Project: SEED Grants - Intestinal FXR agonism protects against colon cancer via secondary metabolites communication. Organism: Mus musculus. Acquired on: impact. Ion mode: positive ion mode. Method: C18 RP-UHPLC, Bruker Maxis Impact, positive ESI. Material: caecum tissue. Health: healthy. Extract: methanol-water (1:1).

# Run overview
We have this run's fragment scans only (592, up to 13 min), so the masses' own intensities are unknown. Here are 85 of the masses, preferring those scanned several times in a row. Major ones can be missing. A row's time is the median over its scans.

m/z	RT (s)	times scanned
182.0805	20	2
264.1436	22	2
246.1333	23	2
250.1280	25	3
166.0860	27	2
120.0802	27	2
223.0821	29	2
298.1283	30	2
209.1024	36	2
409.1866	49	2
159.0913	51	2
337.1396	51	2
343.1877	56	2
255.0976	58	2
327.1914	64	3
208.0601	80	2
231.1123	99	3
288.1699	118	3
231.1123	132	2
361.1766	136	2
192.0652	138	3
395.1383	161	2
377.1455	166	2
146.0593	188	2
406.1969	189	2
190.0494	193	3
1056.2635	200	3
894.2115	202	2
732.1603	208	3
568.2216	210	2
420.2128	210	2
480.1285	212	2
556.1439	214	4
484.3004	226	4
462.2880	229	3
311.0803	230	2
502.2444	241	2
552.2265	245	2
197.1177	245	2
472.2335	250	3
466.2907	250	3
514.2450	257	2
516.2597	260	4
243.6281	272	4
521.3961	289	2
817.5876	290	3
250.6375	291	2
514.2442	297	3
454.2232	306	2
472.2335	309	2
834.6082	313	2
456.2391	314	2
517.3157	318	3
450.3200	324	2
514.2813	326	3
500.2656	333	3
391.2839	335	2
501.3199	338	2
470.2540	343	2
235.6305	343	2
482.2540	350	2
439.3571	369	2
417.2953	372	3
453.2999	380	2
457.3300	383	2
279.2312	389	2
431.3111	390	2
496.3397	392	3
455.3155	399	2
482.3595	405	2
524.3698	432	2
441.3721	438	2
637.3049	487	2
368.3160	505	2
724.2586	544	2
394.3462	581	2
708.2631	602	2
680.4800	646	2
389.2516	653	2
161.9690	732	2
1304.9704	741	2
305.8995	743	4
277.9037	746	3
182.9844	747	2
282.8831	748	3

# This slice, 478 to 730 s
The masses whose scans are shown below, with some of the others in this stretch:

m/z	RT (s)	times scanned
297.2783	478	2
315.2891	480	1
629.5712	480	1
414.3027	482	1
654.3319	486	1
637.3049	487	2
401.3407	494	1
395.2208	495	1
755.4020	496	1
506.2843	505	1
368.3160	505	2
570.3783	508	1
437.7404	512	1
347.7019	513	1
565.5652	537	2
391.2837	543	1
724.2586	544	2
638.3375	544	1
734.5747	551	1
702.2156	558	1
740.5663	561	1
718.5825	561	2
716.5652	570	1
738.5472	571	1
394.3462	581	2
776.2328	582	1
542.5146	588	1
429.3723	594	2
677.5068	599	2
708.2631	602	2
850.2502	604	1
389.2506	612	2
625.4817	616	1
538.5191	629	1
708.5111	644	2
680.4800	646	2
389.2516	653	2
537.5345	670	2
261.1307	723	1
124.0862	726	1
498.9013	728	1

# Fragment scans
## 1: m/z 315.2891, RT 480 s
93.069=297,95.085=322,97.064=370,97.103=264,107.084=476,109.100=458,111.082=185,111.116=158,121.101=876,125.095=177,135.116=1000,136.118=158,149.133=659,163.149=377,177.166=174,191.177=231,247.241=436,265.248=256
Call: C19H39O3+; most likely C19H38O3 as [M+H]+. No structure assigned. Class: Fatty Acyls.
Fragment ions:
m/z 93.069 C7H9+
m/z 95.085 C7H11+
m/z 97.064 C6H9O+
m/z 107.084 C8H11+
m/z 109.100 C8H13+
m/z 111.116 C8H15+
m/z 121.101 C9H13+
m/z 125.095 C8H13O+
m/z 135.116 C10H15+
m/z 149.133 C11H17+
m/z 247.241 C18H31+

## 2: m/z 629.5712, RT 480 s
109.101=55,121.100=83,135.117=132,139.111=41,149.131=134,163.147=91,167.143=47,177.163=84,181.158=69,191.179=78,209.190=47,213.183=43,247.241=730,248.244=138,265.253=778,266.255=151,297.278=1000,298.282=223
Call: The ion is C38H77O6+. Class: Fatty Acyls.
Fragment ions:
m/z 109.101 C8H13+
m/z 121.100 C9H13+
m/z 135.117 C10H15+
m/z 139.111 C9H15O+
m/z 149.131 C11H17+
m/z 163.147 C12H19+
m/z 167.143 C11H19O+
m/z 177.163 C13H21+
m/z 181.158 C12H21O+
m/z 191.179 C14H23+
m/z 209.190 C14H25O+
m/z 213.183 C13H25O2+
m/z 247.241 C18H31+
m/z 265.253 C18H33O+
m/z 297.278 C19H37O2+

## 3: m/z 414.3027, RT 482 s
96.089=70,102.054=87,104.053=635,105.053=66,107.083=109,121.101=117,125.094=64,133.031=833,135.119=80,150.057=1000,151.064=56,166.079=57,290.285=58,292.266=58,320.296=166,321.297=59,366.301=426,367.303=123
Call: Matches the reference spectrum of FA 18:1 amide of methionine: C23H43NO3S, ion [M+H]+. Belongs to N-acyl amide.
Fragment ions:
m/z 104.053 C4H10NS+
m/z 121.101 C9H13+
m/z 133.031 C5H9O2S+
m/z 150.057 C5H12NO2S+

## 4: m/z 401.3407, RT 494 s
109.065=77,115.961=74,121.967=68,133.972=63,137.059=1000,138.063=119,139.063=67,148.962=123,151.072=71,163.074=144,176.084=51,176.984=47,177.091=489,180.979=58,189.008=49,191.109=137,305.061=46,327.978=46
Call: C27H45O2+; most likely C27H44O2 as [M+H]+. No structure assigned. Class: Prenol lipids.
Ranked candidates for C27H44O2 [M+H]+:
CC(C)=CCCC(C)CCCC(C)CCCC1(C)CCc2cc(O)cc(C)c2O1 (0.15)
CC(=CCCC(C)CCCC1(C)CCc2cc(O)cc(C)c2O1)CCCC(C)C (0.14)
CC(=CCCC1(C)CCc2cc(O)cc(C)c2O1)CCCC(C)CCCC(C)C (0.12)
other (0.59)
Fragment ions:
m/z 109.065 C7H9O+
m/z 137.059 C8H9O2+
m/z 163.074 C10H11O2+
m/z 177.091 C11H13O2+

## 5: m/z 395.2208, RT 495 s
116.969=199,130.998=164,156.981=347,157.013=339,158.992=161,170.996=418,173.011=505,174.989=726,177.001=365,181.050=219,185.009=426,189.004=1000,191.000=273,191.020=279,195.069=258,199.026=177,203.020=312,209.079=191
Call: Small ions: 157.013 C6H5O5+.

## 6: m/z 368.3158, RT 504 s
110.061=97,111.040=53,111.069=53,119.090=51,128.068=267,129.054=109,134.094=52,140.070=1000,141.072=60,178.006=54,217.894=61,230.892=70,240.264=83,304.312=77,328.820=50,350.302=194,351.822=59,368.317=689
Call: Ranked ion formulas (unconfirmed): C22H42NO3+, score 0.60. If right, neutral C22H41NO3, [M+H]+. If C22H42NO3+: fragments: 140.070 C7H10NO2+, 129.054 C6H9O3+.

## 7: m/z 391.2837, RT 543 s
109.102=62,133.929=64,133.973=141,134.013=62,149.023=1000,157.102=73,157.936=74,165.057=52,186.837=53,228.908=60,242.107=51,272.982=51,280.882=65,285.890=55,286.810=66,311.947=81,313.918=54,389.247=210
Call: C24H39O4+; most likely C24H38O4 as [M+H]+. No structure assigned. Class: Benzene and substituted derivatives.
Ranked candidates for C24H38O4 [M+H]+:
Dioctyl Phthalate, CCCCCCCCOC(=O)c1ccccc1C(=O)OCCCCCCCC (0.05)
Diisooctyl phthalate, CC(C)CCCCCOC(=O)c1ccccc1C(=O)OCCCCCC(C)C (0.05)
Di-n-2-propylpentylphthalate, CCCC(CCC)COC(=O)c1ccccc1C(=O)OCC(CCC)CCC (0.04)
other (0.86)
Fragment ions:
m/z 109.102 C8H13+
m/z 149.023 C8H5O3+

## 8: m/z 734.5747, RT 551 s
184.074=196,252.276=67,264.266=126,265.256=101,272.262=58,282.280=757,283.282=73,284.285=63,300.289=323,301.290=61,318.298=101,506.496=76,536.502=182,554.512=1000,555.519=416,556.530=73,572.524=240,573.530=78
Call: C40H80NO10+; most likely C40H79NO10 as [M+H]+. No structure assigned. Class: Sphingolipids.
Fragment ions:
m/z 264.266 C18H34N+
m/z 300.289 C18H38NO2+
m/z 318.298 C18H40NO3+
m/z 536.502 C34H66NO3+
m/z 554.512 C34H68NO4+
m/z 556.530 C34H70NO4+
m/z 572.524 C34H70NO5+

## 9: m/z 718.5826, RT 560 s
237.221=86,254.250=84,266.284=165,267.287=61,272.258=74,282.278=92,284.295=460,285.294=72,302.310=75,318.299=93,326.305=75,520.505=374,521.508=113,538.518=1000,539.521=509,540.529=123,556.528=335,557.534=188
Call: Probably HexCer 34:0;O3, C40H79NO9, as [M+H]+.
Fragment ions:
m/z 237.221 C16H29O+
m/z 266.284 C18H36N+
m/z 272.258 C16H34NO2+
m/z 282.278 C18H36NO+
m/z 284.295 C18H38NO+
m/z 318.299 C18H40NO3+
m/z 326.305 C20H40NO2+
m/z 520.505 C34H66NO2+
m/z 538.518 C34H68NO3+
m/z 556.528 C34H70NO4+

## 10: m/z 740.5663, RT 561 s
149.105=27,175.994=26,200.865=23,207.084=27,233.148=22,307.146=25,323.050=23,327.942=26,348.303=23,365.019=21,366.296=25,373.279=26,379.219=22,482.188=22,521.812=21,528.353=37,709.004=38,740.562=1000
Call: Appears at about the same time as scan 9, and the two masses fit one molecule, C40H79NO9, as [M+H]+ there and [M+Na]+ here. That would make the ion C40H79NNaO9+.

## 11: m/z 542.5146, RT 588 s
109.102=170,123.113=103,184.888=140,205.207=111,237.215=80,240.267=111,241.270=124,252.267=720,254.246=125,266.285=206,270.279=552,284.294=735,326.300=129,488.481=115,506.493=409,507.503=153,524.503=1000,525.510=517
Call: C33H68NO4+; most likely C33H67NO4 as [M+H]+. No structure assigned. Class: Sphingolipids.
Fragment ions:
m/z 240.267 C16H34N+
m/z 252.267 C17H34N+
m/z 254.246 C16H32NO+
m/z 270.279 C17H36NO+
m/z 284.294 C18H38NO+
m/z 488.481 C33H62NO+ (3 H2O lost)
m/z 506.493 C33H64NO2+ (2 H2O lost)
m/z 524.503 C33H66NO3+ (H2O lost)

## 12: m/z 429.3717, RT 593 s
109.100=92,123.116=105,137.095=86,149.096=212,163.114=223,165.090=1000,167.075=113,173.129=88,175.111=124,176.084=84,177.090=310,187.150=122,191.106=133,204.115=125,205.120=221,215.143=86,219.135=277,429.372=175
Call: The ion is C29H49O2+.
Fragment ions:
m/z 123.116 C9H15+
m/z 137.095 C9H13O+
m/z 149.096 C10H13O+
m/z 165.090 C10H13O2+
m/z 175.111 C12H15O+
m/z 177.090 C11H13O2+
m/z 191.106 C12H15O2+
m/z 215.143 C15H19O+
m/z 429.372 C29H49O2+ precursor

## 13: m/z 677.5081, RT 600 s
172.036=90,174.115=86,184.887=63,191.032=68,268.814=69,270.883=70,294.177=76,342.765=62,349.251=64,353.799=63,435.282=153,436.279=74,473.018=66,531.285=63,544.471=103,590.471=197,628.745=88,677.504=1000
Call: The ion is C37H70N2NaO7+. A better scan would help confirm this.

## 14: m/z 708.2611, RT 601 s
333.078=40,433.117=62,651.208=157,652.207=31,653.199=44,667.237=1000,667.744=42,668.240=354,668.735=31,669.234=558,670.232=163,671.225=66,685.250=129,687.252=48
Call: Ranked ion formulas (unconfirmed): C35H43NNaO13+, score 0.20.

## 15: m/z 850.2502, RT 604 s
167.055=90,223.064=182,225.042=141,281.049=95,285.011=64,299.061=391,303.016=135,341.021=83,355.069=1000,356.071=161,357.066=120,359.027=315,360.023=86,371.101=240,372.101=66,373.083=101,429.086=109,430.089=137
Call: Likely siloxane background ion.

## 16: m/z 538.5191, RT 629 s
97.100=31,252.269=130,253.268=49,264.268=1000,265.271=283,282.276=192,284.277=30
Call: The fragments point to ceramide: Cer 18:1;O2/16:0, C34H67NO3, [M+H]+.
Fragment ions:
m/z 252.269 C17H34N+
m/z 264.268 C18H34N+

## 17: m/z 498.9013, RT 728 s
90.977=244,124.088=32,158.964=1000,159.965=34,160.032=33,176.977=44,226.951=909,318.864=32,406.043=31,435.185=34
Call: Likely salt cluster ion.

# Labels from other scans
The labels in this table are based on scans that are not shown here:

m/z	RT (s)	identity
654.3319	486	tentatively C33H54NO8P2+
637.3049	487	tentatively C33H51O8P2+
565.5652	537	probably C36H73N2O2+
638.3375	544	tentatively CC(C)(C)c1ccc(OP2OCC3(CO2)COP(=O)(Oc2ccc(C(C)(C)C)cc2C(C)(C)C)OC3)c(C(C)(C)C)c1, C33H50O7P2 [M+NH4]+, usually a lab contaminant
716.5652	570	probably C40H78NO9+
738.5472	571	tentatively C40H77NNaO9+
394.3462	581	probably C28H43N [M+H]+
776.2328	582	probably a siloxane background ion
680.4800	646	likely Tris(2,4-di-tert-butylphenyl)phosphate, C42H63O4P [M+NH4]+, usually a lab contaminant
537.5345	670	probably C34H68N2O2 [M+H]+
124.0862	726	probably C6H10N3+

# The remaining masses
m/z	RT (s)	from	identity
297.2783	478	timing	probably [M+H-H2O]+ of the molecule that gives 315.2891 (C19H38O3)
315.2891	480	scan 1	probably C19H38O3 [M+H]+
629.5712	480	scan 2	C38H77O6+
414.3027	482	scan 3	putatively FA 18:1 amide of methionine, C23H43NO3S [M+H]+
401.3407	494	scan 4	probably C27H44O2 [M+H]+
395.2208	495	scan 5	no label
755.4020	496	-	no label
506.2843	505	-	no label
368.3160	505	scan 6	no label
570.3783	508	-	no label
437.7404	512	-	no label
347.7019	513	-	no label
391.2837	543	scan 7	probably C24H38O4 [M+H]+
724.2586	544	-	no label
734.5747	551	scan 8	probably C40H79NO10 [M+H]+
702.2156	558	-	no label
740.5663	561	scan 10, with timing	probably [M+Na]+ of the molecule that gives 718.5825 (likely HexCer 34:0;O3)
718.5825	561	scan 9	likely HexCer 34:0;O3, C40H79NO9 [M+H]+
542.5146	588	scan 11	probably C33H67NO4 [M+H]+
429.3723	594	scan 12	C29H49O2+
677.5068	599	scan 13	probably C37H70N2NaO7+
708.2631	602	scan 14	no label
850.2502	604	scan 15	probably a siloxane background ion
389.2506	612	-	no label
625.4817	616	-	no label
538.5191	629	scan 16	Cer 18:1;O2/16:0, C34H67NO3 [M+H]+
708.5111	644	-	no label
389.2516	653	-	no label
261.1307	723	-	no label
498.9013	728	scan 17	probably a salt cluster ion

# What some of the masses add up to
- At 480 s, 2 masses probably come from one molecule, C19H38O3: 315.2891 [M+H]+ and 297.2783 [M+H-H2O]+.
- At 561 s, 2 masses probably come from one molecule, likely HexCer 34:0;O3 (C40H79NO9): 718.5825 [M+H]+ and 740.5663 [M+Na]+.